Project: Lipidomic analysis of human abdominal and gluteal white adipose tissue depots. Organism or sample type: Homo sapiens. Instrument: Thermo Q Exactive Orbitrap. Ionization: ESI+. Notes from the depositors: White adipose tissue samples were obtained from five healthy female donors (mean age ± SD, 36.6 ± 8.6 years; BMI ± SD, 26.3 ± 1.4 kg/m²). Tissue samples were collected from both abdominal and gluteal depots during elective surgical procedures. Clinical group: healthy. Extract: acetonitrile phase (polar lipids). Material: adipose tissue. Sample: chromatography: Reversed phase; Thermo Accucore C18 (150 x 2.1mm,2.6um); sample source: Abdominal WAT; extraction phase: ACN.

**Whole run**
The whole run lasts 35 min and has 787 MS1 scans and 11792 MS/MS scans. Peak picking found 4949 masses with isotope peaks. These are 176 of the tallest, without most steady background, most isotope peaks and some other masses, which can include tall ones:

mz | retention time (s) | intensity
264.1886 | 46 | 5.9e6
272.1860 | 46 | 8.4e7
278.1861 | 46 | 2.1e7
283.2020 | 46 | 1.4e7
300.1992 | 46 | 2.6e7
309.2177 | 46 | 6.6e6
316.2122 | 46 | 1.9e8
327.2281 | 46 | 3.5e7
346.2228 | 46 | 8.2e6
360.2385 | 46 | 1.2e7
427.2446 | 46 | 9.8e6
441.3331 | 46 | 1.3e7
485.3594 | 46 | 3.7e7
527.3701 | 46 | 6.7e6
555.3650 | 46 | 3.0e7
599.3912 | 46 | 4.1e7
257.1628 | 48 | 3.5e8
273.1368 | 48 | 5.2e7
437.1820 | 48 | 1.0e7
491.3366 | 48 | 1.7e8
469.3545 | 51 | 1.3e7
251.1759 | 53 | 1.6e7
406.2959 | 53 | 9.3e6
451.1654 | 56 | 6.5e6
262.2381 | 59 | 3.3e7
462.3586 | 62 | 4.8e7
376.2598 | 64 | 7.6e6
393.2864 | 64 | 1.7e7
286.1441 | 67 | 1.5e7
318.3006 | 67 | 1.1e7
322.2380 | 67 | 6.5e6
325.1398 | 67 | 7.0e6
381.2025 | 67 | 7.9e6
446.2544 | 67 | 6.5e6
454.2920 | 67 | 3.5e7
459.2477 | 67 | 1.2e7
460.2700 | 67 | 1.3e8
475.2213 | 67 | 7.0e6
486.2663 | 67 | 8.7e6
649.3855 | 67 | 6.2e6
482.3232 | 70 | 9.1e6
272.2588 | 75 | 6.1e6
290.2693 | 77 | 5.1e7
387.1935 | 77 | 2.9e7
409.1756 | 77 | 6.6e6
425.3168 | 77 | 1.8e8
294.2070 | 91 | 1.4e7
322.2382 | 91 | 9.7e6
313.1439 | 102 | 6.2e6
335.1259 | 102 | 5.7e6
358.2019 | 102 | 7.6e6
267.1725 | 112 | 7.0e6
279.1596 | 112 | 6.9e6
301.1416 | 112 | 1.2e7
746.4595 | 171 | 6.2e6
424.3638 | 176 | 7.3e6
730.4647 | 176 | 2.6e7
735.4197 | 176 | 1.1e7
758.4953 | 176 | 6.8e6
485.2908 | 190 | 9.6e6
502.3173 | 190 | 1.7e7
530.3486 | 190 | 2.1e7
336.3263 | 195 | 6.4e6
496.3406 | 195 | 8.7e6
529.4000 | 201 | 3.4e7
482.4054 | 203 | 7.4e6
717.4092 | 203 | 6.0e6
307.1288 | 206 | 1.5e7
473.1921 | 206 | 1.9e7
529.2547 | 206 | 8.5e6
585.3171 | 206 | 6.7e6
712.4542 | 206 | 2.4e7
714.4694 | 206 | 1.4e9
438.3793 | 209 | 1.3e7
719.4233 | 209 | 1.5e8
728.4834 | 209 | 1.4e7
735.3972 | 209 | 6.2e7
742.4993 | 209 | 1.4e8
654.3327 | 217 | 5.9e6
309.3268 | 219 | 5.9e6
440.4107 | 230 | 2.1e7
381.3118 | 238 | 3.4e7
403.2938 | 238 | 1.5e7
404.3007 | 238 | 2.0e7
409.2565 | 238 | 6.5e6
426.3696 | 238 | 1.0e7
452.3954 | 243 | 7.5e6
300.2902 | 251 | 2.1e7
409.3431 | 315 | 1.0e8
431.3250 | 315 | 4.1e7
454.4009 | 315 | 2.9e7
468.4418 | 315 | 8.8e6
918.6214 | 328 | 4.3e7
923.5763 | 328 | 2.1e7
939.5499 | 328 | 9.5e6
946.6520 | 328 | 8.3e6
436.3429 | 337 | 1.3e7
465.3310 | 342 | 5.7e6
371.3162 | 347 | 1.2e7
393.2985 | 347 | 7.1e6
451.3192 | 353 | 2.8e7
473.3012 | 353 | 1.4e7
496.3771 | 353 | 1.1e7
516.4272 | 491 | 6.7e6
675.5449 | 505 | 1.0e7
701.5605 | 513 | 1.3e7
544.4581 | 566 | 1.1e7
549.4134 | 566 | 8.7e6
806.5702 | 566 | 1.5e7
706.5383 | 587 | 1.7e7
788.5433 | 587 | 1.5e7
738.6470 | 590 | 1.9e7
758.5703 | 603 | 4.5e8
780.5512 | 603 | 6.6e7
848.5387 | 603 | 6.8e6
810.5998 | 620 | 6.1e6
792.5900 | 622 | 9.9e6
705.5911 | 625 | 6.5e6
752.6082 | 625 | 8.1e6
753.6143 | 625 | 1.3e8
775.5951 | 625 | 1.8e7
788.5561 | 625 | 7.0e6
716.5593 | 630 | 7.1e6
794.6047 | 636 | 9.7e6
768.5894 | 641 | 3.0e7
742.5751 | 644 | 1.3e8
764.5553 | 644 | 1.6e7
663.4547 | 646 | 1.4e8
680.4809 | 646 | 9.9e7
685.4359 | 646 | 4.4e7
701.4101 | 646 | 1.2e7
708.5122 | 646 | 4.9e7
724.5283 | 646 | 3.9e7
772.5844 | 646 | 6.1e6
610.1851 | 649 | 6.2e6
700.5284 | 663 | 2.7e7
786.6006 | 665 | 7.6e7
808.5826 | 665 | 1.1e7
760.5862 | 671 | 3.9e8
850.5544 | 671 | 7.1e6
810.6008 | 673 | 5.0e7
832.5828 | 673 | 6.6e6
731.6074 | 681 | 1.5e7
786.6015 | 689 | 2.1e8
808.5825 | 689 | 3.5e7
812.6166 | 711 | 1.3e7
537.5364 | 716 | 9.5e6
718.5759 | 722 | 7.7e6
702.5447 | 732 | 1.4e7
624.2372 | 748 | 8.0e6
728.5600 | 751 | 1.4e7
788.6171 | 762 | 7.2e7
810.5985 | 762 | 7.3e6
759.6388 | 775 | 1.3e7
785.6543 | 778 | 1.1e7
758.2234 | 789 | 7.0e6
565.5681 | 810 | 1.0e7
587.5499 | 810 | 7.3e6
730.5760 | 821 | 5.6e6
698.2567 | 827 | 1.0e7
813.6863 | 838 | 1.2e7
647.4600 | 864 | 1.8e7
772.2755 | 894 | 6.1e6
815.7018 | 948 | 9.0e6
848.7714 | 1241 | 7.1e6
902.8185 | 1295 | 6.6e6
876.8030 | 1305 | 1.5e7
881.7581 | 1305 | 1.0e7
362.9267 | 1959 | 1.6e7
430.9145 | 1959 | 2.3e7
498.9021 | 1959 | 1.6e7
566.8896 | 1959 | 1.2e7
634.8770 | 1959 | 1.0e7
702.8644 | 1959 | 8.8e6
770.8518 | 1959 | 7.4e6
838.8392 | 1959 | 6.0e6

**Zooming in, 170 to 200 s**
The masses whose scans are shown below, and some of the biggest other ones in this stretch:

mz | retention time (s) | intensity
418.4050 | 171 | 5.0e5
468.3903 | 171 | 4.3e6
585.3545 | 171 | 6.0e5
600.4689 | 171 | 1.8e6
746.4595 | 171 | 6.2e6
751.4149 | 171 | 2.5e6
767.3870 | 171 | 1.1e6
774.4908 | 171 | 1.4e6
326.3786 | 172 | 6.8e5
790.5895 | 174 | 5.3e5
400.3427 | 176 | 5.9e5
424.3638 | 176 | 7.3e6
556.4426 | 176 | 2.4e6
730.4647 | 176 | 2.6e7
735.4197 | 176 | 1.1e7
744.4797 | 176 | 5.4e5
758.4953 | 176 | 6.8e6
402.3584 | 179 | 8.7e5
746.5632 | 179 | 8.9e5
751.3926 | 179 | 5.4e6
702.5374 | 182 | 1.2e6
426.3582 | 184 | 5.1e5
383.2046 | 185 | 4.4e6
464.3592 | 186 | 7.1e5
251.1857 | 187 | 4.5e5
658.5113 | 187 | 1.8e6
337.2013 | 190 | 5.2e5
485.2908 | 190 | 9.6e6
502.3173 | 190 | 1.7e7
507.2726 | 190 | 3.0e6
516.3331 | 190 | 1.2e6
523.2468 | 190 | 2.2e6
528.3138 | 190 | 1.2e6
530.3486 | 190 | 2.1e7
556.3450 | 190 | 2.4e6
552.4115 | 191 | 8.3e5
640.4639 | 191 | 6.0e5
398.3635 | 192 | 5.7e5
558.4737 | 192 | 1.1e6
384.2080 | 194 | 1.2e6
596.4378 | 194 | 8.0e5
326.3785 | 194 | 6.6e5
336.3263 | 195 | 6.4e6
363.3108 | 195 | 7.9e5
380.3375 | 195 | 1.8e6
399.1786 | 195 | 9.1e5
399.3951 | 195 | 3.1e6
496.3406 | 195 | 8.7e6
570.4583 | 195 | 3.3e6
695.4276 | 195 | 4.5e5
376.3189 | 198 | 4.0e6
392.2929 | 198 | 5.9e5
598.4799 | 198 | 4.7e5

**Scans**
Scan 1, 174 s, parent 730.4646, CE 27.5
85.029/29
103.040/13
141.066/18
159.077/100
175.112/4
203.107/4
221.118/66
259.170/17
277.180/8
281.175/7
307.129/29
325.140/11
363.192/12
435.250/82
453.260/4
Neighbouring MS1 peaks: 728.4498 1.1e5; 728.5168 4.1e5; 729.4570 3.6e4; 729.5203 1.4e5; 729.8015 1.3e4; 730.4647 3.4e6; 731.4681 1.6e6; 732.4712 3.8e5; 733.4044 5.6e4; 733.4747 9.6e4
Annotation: C40H64N3O9+; most likely C40H60N2O9 as [M+NH4]+. No structure assigned. (p = 0.96). Class: Carboxylic acids and derivatives.
Possible structures for C40H60N2O9 [M+NH4]+ (probability):
CC(C)(C)c1cc(CCC(=O)OCCNC(=O)C(=O)NCCOC(=O)CCc2cc(C(C)(C)C)c(O)c(C(C)(C)CO)c2)cc(C(C)(C)C)c1O (in silico) 0.14
not listed 0.86
Annotated peaks:
m/z 85.029 C4H5O2+
m/z 103.040 C4H7O3+
m/z 141.066 C6H9N2O2+
m/z 159.077 C6H11N2O3+
m/z 203.107 C13H15O2+
m/z 221.118 C13H17O3+
m/z 259.170 C17H23O2+
m/z 277.180 C17H25O3+
m/z 281.175 C16H25O4+
m/z 307.129 C15H19N2O5+
m/z 435.250 C23H35N2O6+
m/z 453.260 C23H37N2O7+

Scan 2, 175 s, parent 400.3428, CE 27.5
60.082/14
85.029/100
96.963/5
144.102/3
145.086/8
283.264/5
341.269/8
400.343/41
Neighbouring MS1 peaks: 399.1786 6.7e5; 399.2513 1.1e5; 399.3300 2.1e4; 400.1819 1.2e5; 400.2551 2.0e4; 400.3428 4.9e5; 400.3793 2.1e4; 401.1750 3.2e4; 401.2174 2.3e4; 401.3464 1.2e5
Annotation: Ion formula C23H46NO4+; adduct and structure open. (p = 1.00).
Annotated peaks:
m/z 60.082 C3H10N+
m/z 85.029 C4H5O2+
m/z 145.086 C7H13O3+
m/z 283.264 C18H35O2+ loss of C5H11NO2
m/z 341.269 C20H37O4+ loss of C3H9N
m/z 400.343 C23H46NO4+ precursor

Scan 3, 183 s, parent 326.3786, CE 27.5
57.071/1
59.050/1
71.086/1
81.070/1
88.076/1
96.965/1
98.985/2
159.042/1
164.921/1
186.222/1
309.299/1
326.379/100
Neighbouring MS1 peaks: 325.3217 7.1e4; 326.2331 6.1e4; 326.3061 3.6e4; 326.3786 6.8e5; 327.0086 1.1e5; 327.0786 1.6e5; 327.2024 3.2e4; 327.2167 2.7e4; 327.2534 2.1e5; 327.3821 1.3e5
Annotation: Ion formula probably C22H48N+.

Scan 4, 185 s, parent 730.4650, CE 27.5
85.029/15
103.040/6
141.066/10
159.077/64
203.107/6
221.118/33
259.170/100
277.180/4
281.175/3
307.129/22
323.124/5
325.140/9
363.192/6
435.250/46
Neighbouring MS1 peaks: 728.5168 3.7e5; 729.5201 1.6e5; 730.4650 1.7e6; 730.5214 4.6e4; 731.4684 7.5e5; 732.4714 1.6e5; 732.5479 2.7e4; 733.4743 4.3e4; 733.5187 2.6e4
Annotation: C40H64N3O9+; most likely C40H60N2O9 as [M+NH4]+. No structure assigned. (p = 0.79).
Annotated peaks:
m/z 85.029 C4H5O2+
m/z 103.040 C4H7O3+
m/z 141.066 C6H9N2O2+
m/z 159.077 C6H11N2O3+
m/z 203.107 C13H15O2+
m/z 221.118 C13H17O3+
m/z 259.170 C17H23O2+
m/z 307.129 C15H19N2O5+
m/z 325.140 C15H21N2O6+
m/z 363.192 C19H27N2O5+
m/z 435.250 C23H35N2O6+

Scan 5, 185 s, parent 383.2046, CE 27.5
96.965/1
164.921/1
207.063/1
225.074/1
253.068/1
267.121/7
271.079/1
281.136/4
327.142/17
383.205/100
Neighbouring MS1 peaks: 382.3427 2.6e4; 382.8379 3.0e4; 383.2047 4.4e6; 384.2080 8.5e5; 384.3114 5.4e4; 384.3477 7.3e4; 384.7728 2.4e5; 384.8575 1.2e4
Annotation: Ion formula C18H32NaO7+; adduct and structure open.

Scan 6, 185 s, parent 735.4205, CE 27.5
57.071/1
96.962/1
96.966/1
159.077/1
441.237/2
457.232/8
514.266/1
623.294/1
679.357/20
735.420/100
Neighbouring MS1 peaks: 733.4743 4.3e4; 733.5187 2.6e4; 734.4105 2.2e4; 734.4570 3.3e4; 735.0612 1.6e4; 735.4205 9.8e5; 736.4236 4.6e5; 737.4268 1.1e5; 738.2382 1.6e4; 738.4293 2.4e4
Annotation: Comes out with scan 1, and the two masses fit one molecule, C40H60N2O9, as [M+NH4]+ there and [M+Na]+ here. So this ion is probably C40H60N2NaO9+.

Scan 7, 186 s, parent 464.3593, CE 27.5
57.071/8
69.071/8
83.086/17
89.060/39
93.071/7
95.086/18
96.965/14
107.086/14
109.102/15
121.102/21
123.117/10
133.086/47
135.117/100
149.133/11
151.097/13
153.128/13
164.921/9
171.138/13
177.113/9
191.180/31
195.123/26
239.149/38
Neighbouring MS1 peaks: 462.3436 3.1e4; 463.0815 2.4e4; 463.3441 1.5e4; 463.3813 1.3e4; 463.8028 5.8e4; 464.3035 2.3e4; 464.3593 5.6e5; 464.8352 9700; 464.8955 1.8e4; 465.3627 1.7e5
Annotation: Ion formula probably C24H50NO7+. The call may need more than this one scan. (p = 0.81).
Possible structures for C24H46O7 [M+NH4]+ (probability):
Tetraethylene glycol di(2-ethylhexanoate), CCCCC(CC)C(=O)OCCOCCOCCOCCOC(=O)C(CC)CCCC 0.48
2-[2-[2-(2-octanoyloxyethoxy)ethoxy]ethoxy]ethyl octanoate, CCCCCCCC(=O)OCCOCCOCCOCCOC(=O)CCCCCCC 0.03
not listed 0.49
Annotated peaks:
m/z 57.071 C4H9+
m/z 69.071 C5H9+
m/z 83.086 C6H11+
m/z 93.071 C7H9+
m/z 95.086 C7H11+
m/z 107.086 C8H11+
m/z 109.102 C8H13+
m/z 121.102 C9H13+
m/z 123.117 C9H15+
m/z 135.117 C10H15+
m/z 149.133 C11H17+
m/z 151.097 C6H15O4+
m/z 153.128 C10H17O+
m/z 171.138 C10H19O2+
m/z 191.180 C14H23+
m/z 195.123 C8H19O5+
m/z 239.149 C10H23O6+

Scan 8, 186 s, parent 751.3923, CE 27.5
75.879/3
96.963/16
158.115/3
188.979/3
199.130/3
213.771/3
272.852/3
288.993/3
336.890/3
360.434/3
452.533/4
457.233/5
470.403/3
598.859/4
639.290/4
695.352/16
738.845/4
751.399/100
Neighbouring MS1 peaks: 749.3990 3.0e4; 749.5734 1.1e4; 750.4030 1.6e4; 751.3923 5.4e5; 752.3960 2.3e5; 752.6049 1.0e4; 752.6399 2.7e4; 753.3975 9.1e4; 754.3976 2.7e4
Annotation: Ion formula probably C40H60KN2O9+. This ion alone may not settle the call.

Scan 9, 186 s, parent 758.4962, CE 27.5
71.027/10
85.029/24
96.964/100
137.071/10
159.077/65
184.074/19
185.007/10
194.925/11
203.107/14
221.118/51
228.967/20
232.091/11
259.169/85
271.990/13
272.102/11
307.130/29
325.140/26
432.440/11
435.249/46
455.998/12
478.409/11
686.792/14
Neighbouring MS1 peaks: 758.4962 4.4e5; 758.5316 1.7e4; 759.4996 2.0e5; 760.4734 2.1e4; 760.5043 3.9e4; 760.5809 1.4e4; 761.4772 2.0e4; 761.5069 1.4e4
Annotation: Fragments with one fitting formula: 159.077 C6H11N2O3+, 85.029 C4H5O2+.

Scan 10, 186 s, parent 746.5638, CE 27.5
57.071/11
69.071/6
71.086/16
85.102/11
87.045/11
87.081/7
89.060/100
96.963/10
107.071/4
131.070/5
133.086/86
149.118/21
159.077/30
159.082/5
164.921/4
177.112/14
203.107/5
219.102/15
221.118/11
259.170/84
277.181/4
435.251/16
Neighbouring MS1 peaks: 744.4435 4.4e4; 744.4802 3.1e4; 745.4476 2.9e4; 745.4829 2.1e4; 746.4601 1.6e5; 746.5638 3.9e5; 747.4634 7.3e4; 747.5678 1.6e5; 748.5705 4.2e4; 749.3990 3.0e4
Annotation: C37H80NO13+; most likely C37H76O13 as [M+NH4]+. No structure assigned. (p = 0.73).
Possible structures for C37H76O13 [M+NH4]+ (probability):
CCCCCCCCCCCCCOCCOCCOCCOCCOCCOCCOCCOCCOCCOCCOCCOCCO 0.19
CCCCCCCCCCOCCOCCOCCOCCOCCOCCOCCOCCOCCOCCOCCOCCOC(C)C 0.07
not listed 0.74
Annotated peaks:
m/z 57.071 C4H9+
m/z 69.071 C5H9+
m/z 71.086 C5H11+
m/z 85.102 C6H13+
m/z 87.045 C4H7O2+
m/z 87.081 C5H11O+
m/z 89.060 C4H9O2+
m/z 107.071 C4H11O3+
m/z 131.070 C6H11O3+
m/z 133.086 C6H13O3+
m/z 149.118 C7H17O3+
m/z 177.112 C8H17O4+
m/z 203.107 C13H15O2+
m/z 219.102 C13H15O3+
m/z 221.118 C13H17O3+
m/z 259.170 C17H23O2+

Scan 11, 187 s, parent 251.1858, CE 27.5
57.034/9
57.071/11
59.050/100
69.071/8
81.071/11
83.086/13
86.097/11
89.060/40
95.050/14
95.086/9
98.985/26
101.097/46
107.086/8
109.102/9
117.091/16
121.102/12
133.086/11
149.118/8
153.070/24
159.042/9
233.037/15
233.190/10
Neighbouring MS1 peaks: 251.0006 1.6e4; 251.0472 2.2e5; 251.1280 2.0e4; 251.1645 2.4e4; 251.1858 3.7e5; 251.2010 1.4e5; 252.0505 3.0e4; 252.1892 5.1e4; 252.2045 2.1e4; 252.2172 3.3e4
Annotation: Fragments with one fitting formula: 149.118 C7H17O3+, 133.086 C6H13O3+, 117.091 C6H13O2+, 101.097 C6H13O+, 89.060 C4H9O2+, 86.097 C5H12N+. The spectrum may be mixed.

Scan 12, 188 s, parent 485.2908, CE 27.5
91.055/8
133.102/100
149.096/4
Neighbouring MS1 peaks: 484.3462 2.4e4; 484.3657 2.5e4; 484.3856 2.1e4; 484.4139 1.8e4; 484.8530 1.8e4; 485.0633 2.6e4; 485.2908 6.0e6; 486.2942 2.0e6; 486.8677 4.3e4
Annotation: [M+H]+ of C29H40O6; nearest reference CCCc1ccc(C2OC(C(O)CO)C3OC(c4ccc(CCC)cc4)OC(CCC)C3O2)cc1, or a close isomer. Compound class: Benzenoids / Benzene and substituted derivatives.
Annotated peaks:
m/z 91.055 C7H7+
m/z 133.102 C10H13+
m/z 149.096 C10H13O+

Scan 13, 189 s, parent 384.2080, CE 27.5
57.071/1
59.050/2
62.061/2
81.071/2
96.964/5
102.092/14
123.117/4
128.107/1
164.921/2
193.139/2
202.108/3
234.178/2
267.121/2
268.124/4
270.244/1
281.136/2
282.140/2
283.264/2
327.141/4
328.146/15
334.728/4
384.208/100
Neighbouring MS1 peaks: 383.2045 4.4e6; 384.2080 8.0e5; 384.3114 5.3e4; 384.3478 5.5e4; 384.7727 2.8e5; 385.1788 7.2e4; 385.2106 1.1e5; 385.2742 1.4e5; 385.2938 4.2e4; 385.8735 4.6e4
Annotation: Ion formula C18H32NaO7+; adduct and structure open. What was isolated is the M+1 isotope of that ion.

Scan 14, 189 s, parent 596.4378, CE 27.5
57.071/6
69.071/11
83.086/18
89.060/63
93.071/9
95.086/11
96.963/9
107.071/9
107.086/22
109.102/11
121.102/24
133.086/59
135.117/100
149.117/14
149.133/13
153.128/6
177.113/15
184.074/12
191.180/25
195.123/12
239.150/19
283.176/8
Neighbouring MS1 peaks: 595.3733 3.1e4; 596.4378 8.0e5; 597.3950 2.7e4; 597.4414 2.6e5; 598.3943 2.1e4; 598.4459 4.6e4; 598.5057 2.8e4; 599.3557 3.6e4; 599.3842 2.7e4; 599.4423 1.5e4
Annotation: Ion formula probably C30H62NO10+. (p = 0.52).
Annotated peaks:
m/z 57.071 C4H9+
m/z 69.071 C5H9+
m/z 83.086 C6H11+
m/z 89.060 C4H9O2+
m/z 93.071 C7H9+
m/z 95.086 C7H11+
m/z 107.071 C4H11O3+
m/z 107.086 C8H11+
m/z 109.102 C8H13+
m/z 121.102 C9H13+
m/z 133.086 C6H13O3+
m/z 135.117 C10H15+
m/z 149.117 C7H17O3+
m/z 149.133 C11H17+
m/z 153.128 C10H17O+
m/z 177.113 C8H17O4+
m/z 191.180 C14H23+
m/z 195.123 C8H19O5+
m/z 239.150 C10H23O6+
m/z 283.176 C12H27O7+

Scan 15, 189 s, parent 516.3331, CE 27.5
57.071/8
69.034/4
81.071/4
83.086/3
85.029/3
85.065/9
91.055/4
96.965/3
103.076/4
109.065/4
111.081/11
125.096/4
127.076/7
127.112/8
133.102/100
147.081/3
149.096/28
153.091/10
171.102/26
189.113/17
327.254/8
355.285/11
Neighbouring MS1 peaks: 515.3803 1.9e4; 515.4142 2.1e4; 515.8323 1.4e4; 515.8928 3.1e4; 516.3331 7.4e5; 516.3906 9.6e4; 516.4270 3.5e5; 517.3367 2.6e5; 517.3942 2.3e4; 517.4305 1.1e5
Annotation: Ion formula probably C30H46NO6+. (p = 0.76).
Annotated peaks:
m/z 57.071 C4H9+
m/z 85.065 C5H9O+
m/z 103.076 C5H11O2+
m/z 109.065 C7H9O+
m/z 111.081 C7H11O+
m/z 127.076 C7H11O2+
m/z 127.112 C8H15O+
m/z 133.102 C10H13+
m/z 149.096 C10H13O+
m/z 153.091 C9H13O2+
m/z 171.102 C9H15O3+
m/z 189.113 C9H17O4+
m/z 327.254 C19H35O4+ loss of C11H11NO2
m/z 355.285 C21H39O4+ loss of C9H7NO2

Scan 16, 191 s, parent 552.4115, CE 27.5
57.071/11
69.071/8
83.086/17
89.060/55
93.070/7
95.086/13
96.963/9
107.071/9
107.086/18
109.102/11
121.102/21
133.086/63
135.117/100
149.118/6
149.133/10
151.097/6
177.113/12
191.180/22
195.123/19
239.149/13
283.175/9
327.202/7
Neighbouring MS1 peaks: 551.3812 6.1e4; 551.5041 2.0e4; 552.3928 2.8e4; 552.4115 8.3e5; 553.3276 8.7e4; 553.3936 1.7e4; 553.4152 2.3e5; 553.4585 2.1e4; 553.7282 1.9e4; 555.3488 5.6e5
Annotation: Ion formula probably C28H58NO9+. (p = 0.64).
Annotated peaks:
m/z 57.071 C4H9+
m/z 69.071 C5H9+
m/z 83.086 C6H11+
m/z 89.060 C4H9O2+
m/z 93.070 C7H9+
m/z 95.086 C7H11+
m/z 107.071 C4H11O3+
m/z 107.086 C8H11+
m/z 109.102 C8H13+
m/z 121.102 C9H13+
m/z 133.086 C6H13O3+
m/z 135.117 C10H15+
m/z 149.118 C7H17O3+
m/z 149.133 C11H17+
m/z 151.097 C6H15O4+
m/z 177.113 C8H17O4+
m/z 191.180 C14H23+
m/z 195.123 C8H19O5+
m/z 239.149 C10H23O6+
m/z 327.202 C14H31O8+

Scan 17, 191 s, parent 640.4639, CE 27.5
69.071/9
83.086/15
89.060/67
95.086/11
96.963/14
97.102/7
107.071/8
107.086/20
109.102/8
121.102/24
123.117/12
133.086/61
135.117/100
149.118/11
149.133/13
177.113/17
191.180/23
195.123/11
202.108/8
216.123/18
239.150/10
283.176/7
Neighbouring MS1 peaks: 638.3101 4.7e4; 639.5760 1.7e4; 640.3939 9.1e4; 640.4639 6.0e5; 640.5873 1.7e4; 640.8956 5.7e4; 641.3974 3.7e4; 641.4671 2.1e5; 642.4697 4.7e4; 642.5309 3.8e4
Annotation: Ion formula probably C32H66NO11+. The call may need more than this one scan. (p = 0.79).
Annotated peaks:
m/z 69.071 C5H9+
m/z 83.086 C6H11+
m/z 89.060 C4H9O2+
m/z 95.086 C7H11+
m/z 97.102 C7H13+
m/z 107.071 C4H11O3+
m/z 107.086 C8H11+
m/z 109.102 C8H13+
m/z 121.102 C9H13+
m/z 123.117 C9H15+
m/z 133.086 C6H13O3+
m/z 135.117 C10H15+
m/z 149.118 C7H17O3+
m/z 149.133 C11H17+
m/z 177.113 C8H17O4+
m/z 191.180 C14H23+
m/z 195.123 C8H19O5+
m/z 202.108 C9H16NO4+
m/z 216.123 C10H18NO4+
m/z 239.150 C10H23O6+
m/z 283.176 C12H27O7+

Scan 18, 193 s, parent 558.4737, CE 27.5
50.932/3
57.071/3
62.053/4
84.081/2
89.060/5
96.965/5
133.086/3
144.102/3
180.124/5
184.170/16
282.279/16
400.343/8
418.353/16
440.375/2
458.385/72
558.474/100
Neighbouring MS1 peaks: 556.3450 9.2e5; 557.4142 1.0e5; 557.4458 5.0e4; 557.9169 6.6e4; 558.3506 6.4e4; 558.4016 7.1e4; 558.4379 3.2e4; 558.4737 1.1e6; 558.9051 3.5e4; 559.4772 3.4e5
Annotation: Ion formula C32H64NO6+; adduct and structure open. (p = 0.91).
Annotated peaks:
m/z 57.071 C4H9+
m/z 180.124 C7H18NO4+
m/z 184.170 C11H22NO+
m/z 282.279 C18H36NO+
m/z 400.343 C23H46NO4+ loss of C9H18O2
m/z 458.385 C26H52NO5+ loss of C6H12O
m/z 558.474 C32H64NO6+ precursor

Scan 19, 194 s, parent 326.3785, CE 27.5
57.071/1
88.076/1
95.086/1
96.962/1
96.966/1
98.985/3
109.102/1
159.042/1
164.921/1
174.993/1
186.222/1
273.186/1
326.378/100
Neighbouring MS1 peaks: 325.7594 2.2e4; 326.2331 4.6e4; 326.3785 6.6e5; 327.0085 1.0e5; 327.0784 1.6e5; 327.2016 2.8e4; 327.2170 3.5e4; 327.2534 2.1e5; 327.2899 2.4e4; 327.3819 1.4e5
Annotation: Ion formula probably C22H48N+.

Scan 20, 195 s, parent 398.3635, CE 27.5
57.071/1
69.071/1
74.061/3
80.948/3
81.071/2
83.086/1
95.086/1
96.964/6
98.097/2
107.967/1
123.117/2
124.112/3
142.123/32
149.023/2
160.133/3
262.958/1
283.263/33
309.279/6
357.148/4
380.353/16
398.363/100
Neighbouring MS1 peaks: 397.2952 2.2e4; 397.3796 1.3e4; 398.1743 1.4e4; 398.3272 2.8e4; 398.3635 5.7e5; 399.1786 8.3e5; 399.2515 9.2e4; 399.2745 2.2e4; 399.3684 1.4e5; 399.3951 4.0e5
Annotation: C24H48NO3+; most likely C24H47NO3 as [M+H]+. No structure assigned. (p = 0.84).
Annotated peaks:
m/z 57.071 C4H9+
m/z 74.061 C3H8NO+
m/z 81.071 C6H9+
m/z 98.097 C6H12N+
m/z 123.117 C9H15+
m/z 124.112 C8H14N+
m/z 142.123 C8H16NO+
m/z 160.133 C8H18NO2+
m/z 283.263 C18H35O2+ loss of C6H13NO
m/z 398.363 C24H48NO3+ precursor

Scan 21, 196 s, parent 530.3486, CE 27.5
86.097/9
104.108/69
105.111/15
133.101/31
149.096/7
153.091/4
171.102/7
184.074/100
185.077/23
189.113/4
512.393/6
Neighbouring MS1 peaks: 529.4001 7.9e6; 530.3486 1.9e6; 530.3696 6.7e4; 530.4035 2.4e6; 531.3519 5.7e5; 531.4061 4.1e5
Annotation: Ranked ion formulas (unconfirmed): C31H48NO6+, score 0.88. Under C31H48NO6+: assigned product ions: 189.113 C9H17O4+, 171.102 C9H15O3+, 149.096 C10H13O+, 133.101 C10H13+, 104.108 C5H14NO+, 86.097 C5H12N+. The spectrum may be mixed.

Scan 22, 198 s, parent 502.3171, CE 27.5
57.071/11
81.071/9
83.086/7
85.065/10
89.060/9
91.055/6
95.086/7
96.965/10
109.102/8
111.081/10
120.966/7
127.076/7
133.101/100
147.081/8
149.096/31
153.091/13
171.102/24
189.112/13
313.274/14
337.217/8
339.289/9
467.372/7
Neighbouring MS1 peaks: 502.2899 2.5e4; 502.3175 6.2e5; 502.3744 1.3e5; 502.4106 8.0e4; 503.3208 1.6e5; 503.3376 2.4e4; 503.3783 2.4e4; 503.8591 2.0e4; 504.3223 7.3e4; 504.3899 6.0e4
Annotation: Elutes with scan 12, and together they fit one molecule, C29H40O6, as [M+H]+ there and [M+NH4]+ here. [M+NH4]+ of C29H40O6, probably CCCc1ccc(C2OC(C(O)CO)C3OC(c4ccc(CCC)cc4)OC(CCC)C3O2)cc1. (p = 0.76). Class: Benzene and substituted derivatives.
Possible structures for C29H40O6 [M+NH4]+ (probability):
CCCc1ccc(C2OC(C(O)CO)C3OC(c4ccc(CCC)cc4)OC(CCC)C3O2)cc1 0.76
not listed 0.24
Annotated peaks:
m/z 57.071 C4H9+
m/z 81.071 C6H9+
m/z 83.086 C6H11+
m/z 85.065 C5H9O+
m/z 91.055 C7H7+ benzyl/tropylium
m/z 95.086 C7H11+
m/z 109.102 C8H13+
m/z 111.081 C7H11O+
m/z 127.076 C7H11O2+
m/z 133.101 C10H13+
m/z 147.081 C10H11O+
m/z 149.096 C10H13O+
m/z 153.091 C9H13O2+
m/z 171.102 C9H15O3+
m/z 189.112 C9H17O4+
m/z 337.217 C23H29O2+ loss of C6H15NO4

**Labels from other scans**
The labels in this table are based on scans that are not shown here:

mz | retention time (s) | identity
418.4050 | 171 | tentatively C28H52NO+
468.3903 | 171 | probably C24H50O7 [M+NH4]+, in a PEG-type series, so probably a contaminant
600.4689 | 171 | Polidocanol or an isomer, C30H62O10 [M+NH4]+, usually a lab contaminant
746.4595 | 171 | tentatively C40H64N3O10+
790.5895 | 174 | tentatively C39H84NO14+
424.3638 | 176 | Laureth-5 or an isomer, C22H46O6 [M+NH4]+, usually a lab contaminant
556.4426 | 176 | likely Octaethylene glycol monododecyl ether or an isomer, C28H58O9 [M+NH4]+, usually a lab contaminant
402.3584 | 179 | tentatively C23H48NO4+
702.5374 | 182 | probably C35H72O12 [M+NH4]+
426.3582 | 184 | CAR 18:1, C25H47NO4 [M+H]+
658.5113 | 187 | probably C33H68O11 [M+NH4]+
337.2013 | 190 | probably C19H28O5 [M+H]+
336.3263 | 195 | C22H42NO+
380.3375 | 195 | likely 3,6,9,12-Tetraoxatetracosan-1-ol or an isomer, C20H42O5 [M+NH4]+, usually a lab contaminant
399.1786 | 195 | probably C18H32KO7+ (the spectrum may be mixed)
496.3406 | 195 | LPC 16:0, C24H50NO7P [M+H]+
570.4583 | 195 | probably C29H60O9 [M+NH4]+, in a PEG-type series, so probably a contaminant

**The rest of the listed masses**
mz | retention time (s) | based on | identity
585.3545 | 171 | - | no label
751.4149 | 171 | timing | probably [M+Na]+ of the molecule that gives 746.4595 (tentatively C40H60N2O10)
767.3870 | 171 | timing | probably [M+K]+ of the molecule that gives 746.4595 (tentatively C40H60N2O10)
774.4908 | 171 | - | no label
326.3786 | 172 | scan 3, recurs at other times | tentatively C22H48N+ (perhaps background, or a peak's tail)
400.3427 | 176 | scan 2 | C23H46NO4+
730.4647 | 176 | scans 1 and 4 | probably C40H60N2O9 [M+NH4]+
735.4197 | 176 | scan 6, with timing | probably [M+Na]+ of the molecule that gives 730.4647 (C40H60N2O9)
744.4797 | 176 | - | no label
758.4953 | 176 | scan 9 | no label
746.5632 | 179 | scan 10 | probably C37H76O13 [M+NH4]+
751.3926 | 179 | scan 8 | tentatively C40H60KN2O9+
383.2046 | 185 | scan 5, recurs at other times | probably C18H32NaO7+ (perhaps background, or a peak's tail)
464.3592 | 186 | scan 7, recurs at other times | tentatively C24H50NO7+ (perhaps background, or a peak's tail)
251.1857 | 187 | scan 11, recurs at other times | no label (perhaps background, or a peak's tail)
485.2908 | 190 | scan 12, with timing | probably [M+H]+ of the molecule that gives 502.3173 (C29H40O6)
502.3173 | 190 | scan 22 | likely CCCc1ccc(C2OC(C(O)CO)C3OC(c4ccc(CCC)cc4)OC(CCC)C3O2)cc1, C29H40O6 [M+NH4]+
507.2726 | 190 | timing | probably [M+Na]+ of the molecule that gives 502.3173 (C29H40O6)
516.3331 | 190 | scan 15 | tentatively C30H46NO6+
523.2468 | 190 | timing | probably [M+K]+ of the molecule that gives 502.3173 (C29H40O6)
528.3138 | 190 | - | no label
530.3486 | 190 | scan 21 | no label
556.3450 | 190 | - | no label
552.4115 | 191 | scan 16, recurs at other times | tentatively C28H58NO9+ (perhaps background, or a peak's tail)
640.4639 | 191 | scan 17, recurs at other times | tentatively C32H66NO11+ (perhaps background, or a peak's tail)
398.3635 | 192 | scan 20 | probably C24H47NO3 [M+H]+
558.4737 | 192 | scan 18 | C32H64NO6+
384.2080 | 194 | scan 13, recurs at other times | perhaps an isotope peak of C18H32NaO7+ (perhaps background, or a peak's tail)
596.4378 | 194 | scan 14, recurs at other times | tentatively C30H62NO10+ (perhaps background, or a peak's tail)
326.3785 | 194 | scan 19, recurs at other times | tentatively C22H48N+ (perhaps background, or a peak's tail)
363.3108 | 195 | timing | probably [M+H]+ of the molecule that gives 380.3375 (likely 3,6,9,12-Tetraoxatetracosan-1-ol or an isomer), usually a lab contaminant
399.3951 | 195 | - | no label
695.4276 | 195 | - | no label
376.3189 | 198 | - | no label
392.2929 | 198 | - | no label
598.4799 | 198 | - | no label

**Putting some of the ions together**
- At 171 s, 3 masses probably come from one molecule, C40H60N2O10: 746.4595 [M+NH4]+, 751.4149 [M+Na]+ and 767.3870 [M+K]+.
- At 176 s, 2 masses probably come from one molecule, C40H60N2O9: 730.4647 [M+NH4]+ and 735.4197 [M+Na]+.
- At 190 s, 4 masses probably come from one molecule, likely CCCc1ccc(C2OC(C(O)CO)C3OC(c4ccc(CCC)cc4)OC(CCC)C3O2)cc1 (C29H40O6): 502.3173 [M+NH4]+, 485.2908 [M+H]+, 507.2726 [M+Na]+ and 523.2468 [M+K]+.
- At 195 s, 2 masses probably come from one molecule, likely 3,6,9,12-Tetraoxatetracosan-1-ol or an isomer (C20H42O5), usually a lab contaminant: 380.3375 [M+NH4]+ and 363.3108 [M+H]+.